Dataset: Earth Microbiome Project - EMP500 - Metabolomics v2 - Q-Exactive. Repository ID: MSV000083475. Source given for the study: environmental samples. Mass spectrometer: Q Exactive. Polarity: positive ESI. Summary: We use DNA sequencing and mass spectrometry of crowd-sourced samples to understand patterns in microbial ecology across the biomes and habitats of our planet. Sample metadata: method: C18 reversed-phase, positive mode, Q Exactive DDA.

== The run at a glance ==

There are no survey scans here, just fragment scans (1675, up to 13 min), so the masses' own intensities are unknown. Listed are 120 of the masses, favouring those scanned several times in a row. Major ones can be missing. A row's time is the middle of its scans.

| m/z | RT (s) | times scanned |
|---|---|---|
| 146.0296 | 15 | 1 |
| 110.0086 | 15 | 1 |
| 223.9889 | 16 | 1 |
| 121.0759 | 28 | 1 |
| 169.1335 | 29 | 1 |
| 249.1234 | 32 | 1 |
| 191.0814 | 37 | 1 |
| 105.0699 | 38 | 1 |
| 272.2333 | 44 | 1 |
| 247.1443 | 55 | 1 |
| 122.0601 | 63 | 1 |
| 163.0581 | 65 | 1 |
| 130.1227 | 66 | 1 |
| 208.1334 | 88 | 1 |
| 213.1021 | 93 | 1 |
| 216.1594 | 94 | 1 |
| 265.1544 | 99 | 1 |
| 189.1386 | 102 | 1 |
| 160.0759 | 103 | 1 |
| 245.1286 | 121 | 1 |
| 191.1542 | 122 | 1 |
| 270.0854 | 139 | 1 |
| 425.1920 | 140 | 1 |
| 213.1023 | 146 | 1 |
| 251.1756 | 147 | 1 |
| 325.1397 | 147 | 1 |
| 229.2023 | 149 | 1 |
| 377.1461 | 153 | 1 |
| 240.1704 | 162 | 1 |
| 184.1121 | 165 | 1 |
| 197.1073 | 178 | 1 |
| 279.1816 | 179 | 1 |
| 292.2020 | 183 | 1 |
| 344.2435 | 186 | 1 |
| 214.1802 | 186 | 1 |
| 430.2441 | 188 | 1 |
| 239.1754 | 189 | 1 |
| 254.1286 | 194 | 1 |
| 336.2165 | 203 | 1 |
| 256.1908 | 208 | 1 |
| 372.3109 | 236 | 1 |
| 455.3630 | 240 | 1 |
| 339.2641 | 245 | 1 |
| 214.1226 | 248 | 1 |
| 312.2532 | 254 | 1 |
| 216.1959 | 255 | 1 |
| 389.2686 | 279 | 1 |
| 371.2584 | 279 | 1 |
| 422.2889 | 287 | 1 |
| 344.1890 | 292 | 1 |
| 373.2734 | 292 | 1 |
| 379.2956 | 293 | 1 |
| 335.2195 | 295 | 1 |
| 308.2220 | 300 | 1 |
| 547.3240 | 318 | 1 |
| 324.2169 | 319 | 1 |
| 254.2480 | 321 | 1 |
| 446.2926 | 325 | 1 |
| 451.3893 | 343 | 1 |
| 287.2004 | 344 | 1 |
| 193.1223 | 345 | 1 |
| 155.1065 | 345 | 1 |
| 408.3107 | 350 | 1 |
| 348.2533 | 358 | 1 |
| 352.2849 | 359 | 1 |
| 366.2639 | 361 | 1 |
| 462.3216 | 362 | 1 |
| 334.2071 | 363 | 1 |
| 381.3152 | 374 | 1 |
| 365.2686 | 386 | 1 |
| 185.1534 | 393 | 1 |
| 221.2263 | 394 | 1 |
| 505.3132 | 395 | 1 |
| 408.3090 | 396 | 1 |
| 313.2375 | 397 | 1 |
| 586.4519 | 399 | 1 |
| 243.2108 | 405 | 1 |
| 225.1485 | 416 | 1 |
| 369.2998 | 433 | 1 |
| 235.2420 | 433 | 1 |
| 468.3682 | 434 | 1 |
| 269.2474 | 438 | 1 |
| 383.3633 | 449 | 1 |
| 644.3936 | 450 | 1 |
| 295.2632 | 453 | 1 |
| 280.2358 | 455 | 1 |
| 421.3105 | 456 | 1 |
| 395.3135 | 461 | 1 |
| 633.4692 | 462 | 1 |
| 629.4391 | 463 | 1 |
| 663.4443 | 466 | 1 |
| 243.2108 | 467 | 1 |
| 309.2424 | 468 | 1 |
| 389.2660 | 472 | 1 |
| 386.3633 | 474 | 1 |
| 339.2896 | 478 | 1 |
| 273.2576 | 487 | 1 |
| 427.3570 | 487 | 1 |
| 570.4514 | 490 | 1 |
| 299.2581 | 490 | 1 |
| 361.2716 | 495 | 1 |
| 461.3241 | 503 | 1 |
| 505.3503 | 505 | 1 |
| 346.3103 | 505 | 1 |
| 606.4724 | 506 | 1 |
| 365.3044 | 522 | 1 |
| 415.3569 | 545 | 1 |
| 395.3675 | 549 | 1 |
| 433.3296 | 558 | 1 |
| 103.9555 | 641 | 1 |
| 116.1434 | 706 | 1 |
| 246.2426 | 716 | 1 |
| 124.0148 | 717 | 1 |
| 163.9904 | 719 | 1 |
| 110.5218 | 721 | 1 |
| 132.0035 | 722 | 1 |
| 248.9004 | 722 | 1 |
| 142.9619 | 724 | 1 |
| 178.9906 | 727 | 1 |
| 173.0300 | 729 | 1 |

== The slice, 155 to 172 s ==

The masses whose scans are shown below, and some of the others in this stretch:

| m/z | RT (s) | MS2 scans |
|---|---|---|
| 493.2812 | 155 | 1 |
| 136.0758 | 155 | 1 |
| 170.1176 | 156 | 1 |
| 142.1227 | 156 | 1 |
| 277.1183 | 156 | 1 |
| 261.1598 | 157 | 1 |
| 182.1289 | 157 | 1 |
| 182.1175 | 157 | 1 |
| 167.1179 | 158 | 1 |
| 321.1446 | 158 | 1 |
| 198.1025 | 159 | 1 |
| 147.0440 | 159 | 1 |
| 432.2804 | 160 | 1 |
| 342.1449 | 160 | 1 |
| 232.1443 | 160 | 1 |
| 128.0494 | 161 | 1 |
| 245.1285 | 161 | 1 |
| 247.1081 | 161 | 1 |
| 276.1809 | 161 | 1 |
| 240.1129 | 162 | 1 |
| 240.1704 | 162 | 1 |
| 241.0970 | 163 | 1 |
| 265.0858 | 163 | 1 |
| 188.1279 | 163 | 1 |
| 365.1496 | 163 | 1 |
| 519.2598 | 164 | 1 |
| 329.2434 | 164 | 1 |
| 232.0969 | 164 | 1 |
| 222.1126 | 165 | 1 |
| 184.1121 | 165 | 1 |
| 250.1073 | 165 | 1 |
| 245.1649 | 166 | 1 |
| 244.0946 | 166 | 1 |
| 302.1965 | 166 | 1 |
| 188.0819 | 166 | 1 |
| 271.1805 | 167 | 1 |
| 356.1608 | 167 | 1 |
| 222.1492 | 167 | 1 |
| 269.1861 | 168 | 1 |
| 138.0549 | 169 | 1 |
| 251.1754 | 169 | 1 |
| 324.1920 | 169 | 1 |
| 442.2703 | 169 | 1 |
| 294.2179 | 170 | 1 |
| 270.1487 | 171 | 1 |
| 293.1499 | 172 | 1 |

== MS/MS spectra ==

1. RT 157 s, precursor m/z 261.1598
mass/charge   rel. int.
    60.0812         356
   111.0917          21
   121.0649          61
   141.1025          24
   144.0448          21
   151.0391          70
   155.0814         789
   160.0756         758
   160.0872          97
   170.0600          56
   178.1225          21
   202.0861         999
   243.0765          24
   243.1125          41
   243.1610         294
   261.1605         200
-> [M]+ of C15H21N2O2; best candidate, uncertain: COC(=O)C(Cc1c[nH]c2ccccc12)[N+](C)(C)C.
Peak formulas, by exact mass:
  60.0812: C3H10N+
  121.0649: C8H9O+ loss of C7H12N2O
  155.0814: C7H11N2O2+ loss of C8H10
  160.0756: C10H10NO+ loss of C5H11NO
  202.0861: C12H12NO2+ loss of C3H9N
  261.1605: C15H21N2O2+ precursor
Possible structures for C15H21N2O2 [M]+ (probability):
  66% COC(=O)C(Cc1c[nH]c2ccccc12)[N+](C)(C)C
  34% something else

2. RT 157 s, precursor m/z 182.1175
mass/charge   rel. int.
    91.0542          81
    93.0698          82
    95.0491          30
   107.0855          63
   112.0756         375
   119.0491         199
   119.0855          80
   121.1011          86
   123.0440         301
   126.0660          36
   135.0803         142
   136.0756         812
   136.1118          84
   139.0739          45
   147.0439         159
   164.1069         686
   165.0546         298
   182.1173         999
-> C10H16NO2+; most likely C10H15NO2 as [M+H]+. No structure assigned.
Peak formulas, by exact mass:
  91.0542: C7H7+ loss of C3H9NO2
  93.0698: C7H9+ loss of C3H7NO2
  107.0855: C8H11+ loss of C2H5NO2
  112.0756: C6H10NO+ loss of C4H6O
  119.0491: C8H7O+
  119.0855: C9H11+ loss of CH5NO2
  123.0440: C7H7O2+ loss of C3H9N
  135.0803: C9H11O+ loss of CH5NO
  136.0756: C8H10NO+ loss of C2H6O
  136.1118: C9H14N+ loss of CH2O2
  164.1069: C10H14NO+ loss of H2O
  182.1173: C10H16NO2+ precursor
Possible structures for C10H15NO2 [M+H]+ (probability):
  18% Etilefrine, CCNCC(O)c1cccc(O)c1
  82% something else

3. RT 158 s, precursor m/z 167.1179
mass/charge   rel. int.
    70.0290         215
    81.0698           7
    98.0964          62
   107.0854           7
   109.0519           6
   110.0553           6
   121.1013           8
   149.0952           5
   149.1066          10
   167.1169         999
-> C9H15N2O+; most likely C9H14N2O as [M+H]+. No structure assigned.
Peak formulas, by exact mass:
  70.0290: C3H4NO+ loss of C6H11N
  98.0964: C6H12N+ loss of C3H3NO
  149.1066: C9H13N2+ loss of H2O
  167.1169: C9H15N2O+ precursor
Possible structures for C9H14N2O [M+H]+ (probability):
  19% 2-pentyl-1H-pyrimidin-6-one, CCCCCc1nccc(=O)[nH]1
  6% 2-(3-methylbutyl)-1H-pyrimidin-6-one, CC(C)CCc1nccc(=O)[nH]1
  75% something else

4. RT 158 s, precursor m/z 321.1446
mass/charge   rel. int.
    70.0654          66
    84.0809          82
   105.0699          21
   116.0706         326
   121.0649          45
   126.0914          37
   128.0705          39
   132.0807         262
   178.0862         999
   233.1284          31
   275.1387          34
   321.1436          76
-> C16H21N2O5+; most likely C16H20N2O5 as [M+H]+. No structure assigned. Class: Carboxylic acids and derivatives.
Peak formulas, by exact mass:
  70.0654: C4H8N+
  84.0809: C5H10N+
  116.0706: C5H10NO2+
  121.0649: C8H9O+
  132.0807: C9H10N+ loss of C7H11NO5
  178.0862: C10H12NO2+ loss of C6H9NO3
  321.1436: C16H21N2O5+ precursor
Possible structures for C16H20N2O5 [M+H]+ (probability):
  11% O=C(O)CNC(Cc1ccccc1)C(=O)N1CCCC1C(=O)O (in silico)
  9% O=C(O)C(Cc1ccccc1)NCC(=O)N1CCCC1C(=O)O (in silico)
  80% something else

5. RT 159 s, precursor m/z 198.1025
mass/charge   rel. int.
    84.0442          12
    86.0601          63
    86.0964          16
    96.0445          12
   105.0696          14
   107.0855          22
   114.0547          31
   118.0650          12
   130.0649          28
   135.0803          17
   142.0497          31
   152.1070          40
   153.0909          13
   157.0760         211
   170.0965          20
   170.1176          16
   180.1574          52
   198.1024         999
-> Best ion formula, uncertain: C12H12N3+.

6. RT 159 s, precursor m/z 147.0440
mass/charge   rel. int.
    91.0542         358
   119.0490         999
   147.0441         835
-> The ion is C9H7O2+.
Peak formulas, by exact mass:
  91.0542: C7H7+ loss of C2O2
  119.0490: C8H7O+ loss of CO
  147.0441: C9H7O2+ precursor

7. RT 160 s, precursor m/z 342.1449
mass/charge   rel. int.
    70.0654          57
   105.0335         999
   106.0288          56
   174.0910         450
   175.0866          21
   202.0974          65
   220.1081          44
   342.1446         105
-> C18H20N3O4+; most likely C18H19N3O4 as [M+H]+. No structure assigned. Class: Carboxylic acids and derivatives.
Peak formulas, by exact mass:
  70.0654: C4H8N+
  105.0335: C7H5O+
  106.0288: C6H4NO+
  174.0910: C11H12NO+ loss of C7H8N2O3
  202.0974: C11H12N3O+ loss of C7H8O3
  220.1081: C11H14N3O2+ loss of C7H6O2
  342.1446: C18H20N3O4+ precursor
Possible structures for C18H19N3O4 [M+H]+ (probability):
  14% O=C(NCCCC(NC(=O)c1cccnc1)C(=O)O)c1ccccc1 (in silico)
  11% O=C(NCCCC(NC(=O)c1ccccc1)C(=O)O)c1cccnc1 (in silico)
  75% something else

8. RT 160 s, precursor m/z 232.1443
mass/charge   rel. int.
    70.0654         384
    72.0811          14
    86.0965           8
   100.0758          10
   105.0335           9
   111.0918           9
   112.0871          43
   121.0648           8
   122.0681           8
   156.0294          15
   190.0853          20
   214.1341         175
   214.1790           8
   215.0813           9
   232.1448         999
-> Best ion formula, uncertain: C13H18N3O+.
Peak formulas, by exact mass:
  70.0654: C4H8N+ loss of C9H10N2O
  112.0871: C5H10N3+ loss of C8H8O
  214.1341: C13H16N3+ loss of H2O
  232.1448: C13H18N3O+ precursor

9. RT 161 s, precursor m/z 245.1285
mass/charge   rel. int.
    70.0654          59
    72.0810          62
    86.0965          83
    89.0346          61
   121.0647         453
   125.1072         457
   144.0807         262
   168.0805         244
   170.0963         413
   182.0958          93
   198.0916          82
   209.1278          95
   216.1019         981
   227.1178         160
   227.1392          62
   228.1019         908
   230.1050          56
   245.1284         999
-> C14H17N2O2+; most likely C14H16N2O2 as [M+H]+. No structure assigned.
Peak formulas, by exact mass:
  70.0654: C4H8N+ loss of C10H9NO2
  72.0810: C4H10N+ loss of C10H7NO2
  86.0965: C5H12N+ loss of C9H5NO2
  89.0346: C2H5N2O2+ loss of C12H12
  121.0647: C8H9O+ loss of C6H8N2O
  125.1072: C7H13N2+ loss of C7H4O2
  144.0807: C10H10N+ loss of C4H7NO2
  168.0805: C12H10N+ loss of C2H7NO2
  170.0963: C12H12N+ loss of C2H5NO2
  182.0958: C13H12N+ loss of CH5NO2
  198.0916: C13H12NO+ loss of CH5NO
  216.1019: C13H14NO2+ loss of CH3N
  227.1178: C14H15N2O+ loss of H2O
  228.1019: C14H14NO2+ loss of NH3
  245.1284: C14H17N2O2+ precursor
Possible structures for C14H16N2O2 [M+H]+ (probability):
  21% O=C(O)CCC1NCCc2c1[nH]c1ccccc21
  79% something else

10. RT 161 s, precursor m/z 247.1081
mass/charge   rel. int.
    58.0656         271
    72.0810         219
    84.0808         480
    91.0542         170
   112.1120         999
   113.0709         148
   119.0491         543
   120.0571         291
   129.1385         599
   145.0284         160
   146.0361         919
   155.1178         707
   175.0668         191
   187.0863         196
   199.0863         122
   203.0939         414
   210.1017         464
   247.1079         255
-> Best ion formula, uncertain: C13H15N2O3+.
Peak formulas, by exact mass:
  58.0656: C3H8N+ loss of C10H7NO3
  72.0810: C4H10N+ loss of C9H5NO3
  84.0808: C5H10N+ loss of C8H5NO3
  91.0542: C7H7+ loss of C6H8N2O3
  113.0709: C5H9N2O+ loss of C8H6O2
  119.0491: C8H7O+ loss of C5H8N2O2
  120.0571: C8H8O+•
  145.0284: C9H5O2+ loss of C4H10N2O
  146.0361: C9H6O2+•
  187.0863: C11H11N2O+ loss of C2H4O2
  199.0863: C12H11N2O+ loss of CH4O2
  203.0939: C12H13NO2+•
  247.1079: C13H15N2O3+ precursor

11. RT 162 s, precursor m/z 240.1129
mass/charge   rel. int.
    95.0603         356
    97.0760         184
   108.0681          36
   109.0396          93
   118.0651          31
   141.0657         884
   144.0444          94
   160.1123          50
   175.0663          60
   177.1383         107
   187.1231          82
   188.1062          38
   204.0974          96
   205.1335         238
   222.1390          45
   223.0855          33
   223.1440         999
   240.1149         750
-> Best ion formula, uncertain: C14H14N3O+. A better scan would help confirm this.

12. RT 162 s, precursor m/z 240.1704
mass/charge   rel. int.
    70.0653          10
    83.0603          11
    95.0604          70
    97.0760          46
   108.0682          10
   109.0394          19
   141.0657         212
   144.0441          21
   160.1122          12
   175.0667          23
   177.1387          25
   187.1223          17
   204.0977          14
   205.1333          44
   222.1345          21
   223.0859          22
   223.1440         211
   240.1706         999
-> The ion is C12H22N3O2+.
Peak formulas, by exact mass:
  70.0653: C4H8N+ loss of C8H14N2O2
  83.0603: C4H7N2+ loss of C8H15NO2
  95.0604: C5H7N2+ loss of C7H15NO2
  97.0760: C5H9N2+ loss of C7H13NO2
  109.0394: C5H5N2O+ loss of C7H17NO
  141.0657: C6H9N2O2+ loss of C6H13N
  160.1122: C11H14N+
  177.1387: C11H17N2+ loss of CH5NO2
  187.1223: C12H15N2+ loss of 2 H2O + NH3
  205.1333: C12H17N2O+ loss of H2O + NH3
  223.1440: C12H19N2O2+ loss of NH3
  240.1706: C12H22N3O2+ precursor

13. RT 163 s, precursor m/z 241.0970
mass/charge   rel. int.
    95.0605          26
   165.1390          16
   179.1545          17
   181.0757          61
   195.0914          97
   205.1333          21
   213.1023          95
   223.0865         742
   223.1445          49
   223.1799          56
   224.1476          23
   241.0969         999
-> C14H13N2O2+; most likely C14H12N2O2 as [M+H]+. No structure assigned.
Peak formulas, by exact mass:
  181.0757: C12H9N2+ loss of C2H4O2
  195.0914: C13H11N2+ loss of CH2O2
  213.1023: C13H13N2O+ loss of CO
  223.0865: C14H11N2O+ loss of H2O
  241.0969: C14H13N2O2+ precursor
Possible structures for C14H12N2O2 [M+H]+ (probability):
  15% O=C(O)CCc1nccc2c1[nH]c1ccccc12
  85% something else

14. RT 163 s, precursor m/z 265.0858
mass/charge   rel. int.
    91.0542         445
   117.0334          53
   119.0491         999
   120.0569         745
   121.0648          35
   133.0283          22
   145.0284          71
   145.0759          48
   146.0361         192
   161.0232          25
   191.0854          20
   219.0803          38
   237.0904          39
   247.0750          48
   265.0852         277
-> The ion is C17H13O3+.
Peak formulas, by exact mass:
  91.0542: C7H7+ loss of C10H6O3
  117.0334: C8H5O+ loss of C9H8O2
  119.0491: C8H7O+ loss of C9H6O2
  120.0569: C8H8O+•
  145.0284: C9H5O2+ loss of C8H8O
  146.0361: C9H6O2+•
  247.0750: C17H11O2+ loss of H2O
  265.0852: C17H13O3+ precursor

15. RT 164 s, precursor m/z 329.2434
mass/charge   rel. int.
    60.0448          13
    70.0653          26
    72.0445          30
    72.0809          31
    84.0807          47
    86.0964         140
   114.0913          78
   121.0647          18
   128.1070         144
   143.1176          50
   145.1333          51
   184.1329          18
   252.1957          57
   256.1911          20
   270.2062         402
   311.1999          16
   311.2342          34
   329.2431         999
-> C17H33N2O4+; most likely C17H32N2O4 as [M+H]+. No structure assigned.
Peak formulas, by exact mass:
  70.0653: C4H8N+
  72.0445: C3H6NO+
  72.0809: C4H10N+
  84.0807: C5H10N+
  86.0964: C5H12N+
  114.0913: C6H12NO+
  121.0647: C8H9O+
  128.1070: C7H14NO+
  143.1176: C7H15N2O+ loss of C10H18O3
  145.1333: C7H17N2O+ loss of C10H16O3
  184.1329: C10H18NO2+ loss of C7H15NO2
  252.1957: C15H26NO2+ loss of C2H7NO2
  256.1911: C14H26NO3+ loss of C3H7NO
  270.2062: C15H28NO3+ loss of C2H5NO
  329.2431: C17H33N2O4+ precursor
Possible structures for C17H32N2O4 [M+H]+ (probability):
  14% CC(=O)NCCCCCNC(=O)CCCCCCCCC(=O)O (in silico)
  6% CC(=O)NCCCCNC(=O)CCCCCCCCCC(=O)O (in silico)
  80% something else

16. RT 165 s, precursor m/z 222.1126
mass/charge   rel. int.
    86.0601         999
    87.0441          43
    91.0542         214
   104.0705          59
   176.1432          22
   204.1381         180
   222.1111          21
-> Likely 4-[(2-phenylacetyl)amino]butanoic acid, O=C(O)CCCNC(=O)Cc1ccccc1 (C12H15NO3, [M+H]+). Class: Carboxylic acids and derivatives.
Peak formulas, by exact mass:
  86.0601: C4H8NO+ loss of C8H8O2
  87.0441: C4H7O2+ loss of C8H9NO
  91.0542: C7H7+ benzyl/tropylium
  104.0705: C4H10NO2+ loss of C8H6O
  222.1111: C12H16NO3+ precursor
Possible structures for C12H15NO3 [M+H]+ (probability):
  73% 4-[(2-phenylacetyl)amino]butanoic acid, O=C(O)CCCNC(=O)Cc1ccccc1
  27% something else

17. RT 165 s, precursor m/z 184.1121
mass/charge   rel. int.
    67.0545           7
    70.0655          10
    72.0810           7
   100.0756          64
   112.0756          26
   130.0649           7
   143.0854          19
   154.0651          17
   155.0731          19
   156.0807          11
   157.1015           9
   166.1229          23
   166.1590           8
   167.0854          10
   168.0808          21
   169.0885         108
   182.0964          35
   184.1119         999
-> Best ion formula, uncertain: C13H14N+.
Peak formulas, by exact mass:
  67.0545: C5H7+ loss of C8H7N
  70.0655: C4H8N+ loss of C9H6
  130.0649: C9H8N+ loss of C4H6
  143.0854: C11H11+ loss of C2H3N
  154.0651: C11H8N+ loss of C2H6
  155.0731: C11H9N+•
  156.0807: C11H10N+ loss of C2H4
  157.1015: C12H13+ loss of HCN
  167.0854: C13H11+ loss of NH3
  168.0808: C12H10N+ loss of CH4
  169.0885: C12H11N+•
  184.1119: C13H14N+ precursor

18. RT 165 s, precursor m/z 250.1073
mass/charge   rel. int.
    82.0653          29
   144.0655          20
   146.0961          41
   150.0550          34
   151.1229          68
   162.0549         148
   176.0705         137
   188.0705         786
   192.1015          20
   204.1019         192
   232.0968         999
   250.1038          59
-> C13H16NO4+; most likely C13H15NO4 as [M+H]+. No structure assigned.
Peak formulas, by exact mass:
  146.0961: C10H12N+ loss of C3H4O4
  162.0549: C9H8NO2+ loss of C4H8O2
  176.0705: C10H10NO2+ loss of C3H6O2
  188.0705: C11H10NO2+ loss of C2H6O2
  204.1019: C12H14NO2+ loss of CH2O2
  232.0968: C13H14NO3+ loss of H2O
Possible structures for C13H15NO4 [M+H]+ (probability):
  37% 5-(3-oxo-4H-1,4-benzoxazin-6-yl)pentanoic acid, O=C(O)CCCCc1ccc2c(c1)NC(=O)CO2
  6% 5-(3-methyl-2-oxo-1,3-benzoxazol-5-yl)pentanoic acid, Cn1c(=O)oc2ccc(CCCCC(=O)O)cc21
  4% 5-(3-methyl-2-oxo-1,3-benzoxazol-6-yl)pentanoic acid, Cn1c(=O)oc2cc(CCCCC(=O)O)ccc21
  53% something else

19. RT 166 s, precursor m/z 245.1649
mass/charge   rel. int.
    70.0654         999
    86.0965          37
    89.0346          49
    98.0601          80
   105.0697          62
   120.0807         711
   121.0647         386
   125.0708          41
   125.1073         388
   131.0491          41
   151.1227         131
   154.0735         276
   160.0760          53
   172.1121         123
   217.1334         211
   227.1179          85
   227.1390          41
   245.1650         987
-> Best ion formula, uncertain: C15H21N2O+. The call may need more than this one scan.
Peak formulas, by exact mass:
  70.0654: C4H8N+ loss of C11H13NO
  98.0601: C5H8NO+ loss of C10H13N
  105.0697: C8H9+ loss of C7H12N2O
  120.0807: C8H10N+ loss of C7H11NO
  121.0647: C8H9O+ loss of C7H12N2
  125.0708: C6H9N2O+ loss of C9H12
  125.1073: C7H13N2+ loss of C8H8O
  131.0491: C9H7O+ loss of C6H14N2
  151.1227: C9H15N2+ loss of C6H6O
  160.0760: C10H10NO+ loss of C5H11N
  172.1121: C12H14N+ loss of C3H7NO
  217.1334: C13H17N2O+ loss of C2H4
  245.1650: C15H21N2O+ precursor

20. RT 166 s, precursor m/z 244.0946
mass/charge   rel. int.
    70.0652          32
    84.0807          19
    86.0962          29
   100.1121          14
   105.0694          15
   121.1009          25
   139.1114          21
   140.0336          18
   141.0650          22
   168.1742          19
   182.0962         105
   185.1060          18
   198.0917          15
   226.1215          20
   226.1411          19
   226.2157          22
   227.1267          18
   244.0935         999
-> Elutes with scan 16, and the two masses fit one molecule, C12H15NO3, as [M+H]+ there and [M+Na]+ here. That would make the ion C12H15NNaO3+.

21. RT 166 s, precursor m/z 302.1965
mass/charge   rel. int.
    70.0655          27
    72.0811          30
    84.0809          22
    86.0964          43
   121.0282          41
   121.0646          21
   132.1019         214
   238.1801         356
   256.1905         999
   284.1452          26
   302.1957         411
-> C15H28NO5+; most likely C15H27NO5 as [M+H]+. No structure assigned.
Peak formulas, by exact mass:
  86.0964: C5H12N+
  121.0282: C7H5O2+
  132.1019: C6H14NO2+ loss of C9H14O3
  238.1801: C14H24NO2+ loss of CH2O2 + H2O
  256.1905: C14H26NO3+ loss of CH2O2
  302.1957: C15H28NO5+ precursor

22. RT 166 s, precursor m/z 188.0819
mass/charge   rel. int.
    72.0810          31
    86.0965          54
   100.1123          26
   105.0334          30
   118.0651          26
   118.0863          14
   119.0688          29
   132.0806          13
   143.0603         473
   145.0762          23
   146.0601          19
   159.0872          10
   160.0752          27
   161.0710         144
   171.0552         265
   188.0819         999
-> C10H10N3O+; most likely C10H9N3O as [M+H]+. No structure assigned.
Peak formulas, by exact mass:
  105.0334: C7H5O+ loss of C3H5N3
  118.0651: C8H8N+ loss of C2H2N2O
  143.0603: C9H7N2+ loss of CH3NO
  145.0762: C9H9N2+ loss of HNCO
  161.0710: C9H9N2O+ loss of HCN
  171.0552: C10H7N2O+ loss of NH3
  188.0819: C10H10N3O+ precursor

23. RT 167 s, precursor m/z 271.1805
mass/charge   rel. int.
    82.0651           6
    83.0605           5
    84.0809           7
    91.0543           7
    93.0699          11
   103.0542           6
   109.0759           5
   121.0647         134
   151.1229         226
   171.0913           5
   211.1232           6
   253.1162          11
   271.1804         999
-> The ion is C17H23N2O+.
Peak formulas, by exact mass:
  93.0699: C7H9+ loss of C10H14N2O
  121.0647: C8H9O+ loss of C9H14N2
  151.1229: C9H15N2+ loss of C8H8O
  271.1804: C17H23N2O+ precursor

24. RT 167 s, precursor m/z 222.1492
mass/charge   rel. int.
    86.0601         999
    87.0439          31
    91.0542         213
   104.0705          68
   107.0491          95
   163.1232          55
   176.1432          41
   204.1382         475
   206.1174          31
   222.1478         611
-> The ion is C13H20NO2+. Class: Carboxylic acids and derivatives.
Peak formulas, by exact mass:
  86.0601: C4H8NO+ loss of C9H12O
  91.0542: C7H7+ loss of C6H13NO2
  104.0705: C4H10NO2+ loss of C9H10
  107.0491: C7H7O+ loss of C6H13NO
  176.1432: C12H18N+ loss of CH2O2
  204.1382: C13H18NO+ loss of H2O
  222.1478: C13H20NO2+ precursor

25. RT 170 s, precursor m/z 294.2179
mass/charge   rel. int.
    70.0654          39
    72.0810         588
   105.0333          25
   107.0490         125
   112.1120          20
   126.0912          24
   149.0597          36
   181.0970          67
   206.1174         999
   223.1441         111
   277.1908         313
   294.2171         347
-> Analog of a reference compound (NCCCCNCCCNC(=O)C=Cc1ccccc1); mass difference +18.0106, +H2O. That gives C16H28N3O2+. The formula is firmer than the structure.
Peak formulas, by exact mass:
  72.0810: C4H10N+
  112.1120: C7H14N+ loss of C9H14N2O2
  149.0597: C9H9O2+ loss of C7H19N3
  206.1174: C12H16NO2+ loss of C4H12N2
  223.1441: C12H19N2O2+ loss of C4H9N
  277.1908: C16H25N2O2+ loss of NH3
  294.2171: C16H28N3O2+ precursor

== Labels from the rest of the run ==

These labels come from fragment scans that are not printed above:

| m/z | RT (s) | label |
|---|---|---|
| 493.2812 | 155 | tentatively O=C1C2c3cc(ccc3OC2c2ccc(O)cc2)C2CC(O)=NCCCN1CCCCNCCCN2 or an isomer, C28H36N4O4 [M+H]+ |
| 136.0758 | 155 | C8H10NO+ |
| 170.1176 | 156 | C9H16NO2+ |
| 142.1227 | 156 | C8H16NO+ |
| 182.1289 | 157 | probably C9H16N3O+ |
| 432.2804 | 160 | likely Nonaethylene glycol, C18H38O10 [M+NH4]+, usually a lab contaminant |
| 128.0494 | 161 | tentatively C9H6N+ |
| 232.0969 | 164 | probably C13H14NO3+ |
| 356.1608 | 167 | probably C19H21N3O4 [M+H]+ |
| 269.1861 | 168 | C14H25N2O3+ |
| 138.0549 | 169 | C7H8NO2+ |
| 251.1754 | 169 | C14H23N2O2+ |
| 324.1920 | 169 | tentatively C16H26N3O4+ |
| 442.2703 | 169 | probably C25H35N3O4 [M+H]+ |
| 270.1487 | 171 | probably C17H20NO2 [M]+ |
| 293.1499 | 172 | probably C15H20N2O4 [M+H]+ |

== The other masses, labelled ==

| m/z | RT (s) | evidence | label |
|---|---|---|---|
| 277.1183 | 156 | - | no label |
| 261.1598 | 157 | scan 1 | tentatively COC(=O)C(Cc1c[nH]c2ccccc12)[N+](C)(C)C, C15H21N2O2 [M]+ |
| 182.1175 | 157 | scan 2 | probably C10H15NO2 [M+H]+ |
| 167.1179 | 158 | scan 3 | probably C9H14N2O [M+H]+ |
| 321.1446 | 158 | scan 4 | probably C16H20N2O5 [M+H]+ |
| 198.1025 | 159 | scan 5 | tentatively C12H12N3+ |
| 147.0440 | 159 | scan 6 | C9H7O2+ |
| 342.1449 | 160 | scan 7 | probably C18H19N3O4 [M+H]+ |
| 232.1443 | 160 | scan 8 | tentatively C13H18N3O+ |
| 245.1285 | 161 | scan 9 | probably C14H16N2O2 [M+H]+ |
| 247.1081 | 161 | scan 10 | tentatively C13H15N2O3+ |
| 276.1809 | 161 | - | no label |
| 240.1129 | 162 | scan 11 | tentatively C14H14N3O+ |
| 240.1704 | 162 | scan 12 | C12H22N3O2+ |
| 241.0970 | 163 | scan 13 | probably C14H12N2O2 [M+H]+ |
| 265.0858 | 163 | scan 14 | C17H13O3+ |
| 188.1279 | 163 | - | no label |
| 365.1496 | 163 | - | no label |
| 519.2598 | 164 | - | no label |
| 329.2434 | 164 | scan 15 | probably C17H32N2O4 [M+H]+ |
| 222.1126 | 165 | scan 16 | likely 4-[(2-phenylacetyl)amino]butanoic acid, C12H15NO3 [M+H]+ |
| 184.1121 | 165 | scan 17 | tentatively C13H14N+ |
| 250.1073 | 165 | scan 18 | probably C13H15NO4 [M+H]+ |
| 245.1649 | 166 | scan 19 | tentatively C15H21N2O+ |
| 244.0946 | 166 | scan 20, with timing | probably [M+Na]+ of the molecule that gives 222.1126 (likely 4-[(2-phenylacetyl)amino]butanoic acid) |
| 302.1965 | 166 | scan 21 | probably C15H27NO5 [M+H]+ |
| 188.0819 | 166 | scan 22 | probably C10H9N3O [M+H]+ |
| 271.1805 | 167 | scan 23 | C17H23N2O+ |
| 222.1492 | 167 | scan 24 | C13H20NO2+ |
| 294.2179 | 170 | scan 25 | C16H28N3O2+ |

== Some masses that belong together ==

- At 165 s, 2 masses probably come from one molecule, likely 4-[(2-phenylacetyl)amino]butanoic acid (C12H15NO3): 222.1126 [M+H]+ and 244.0946 [M+Na]+.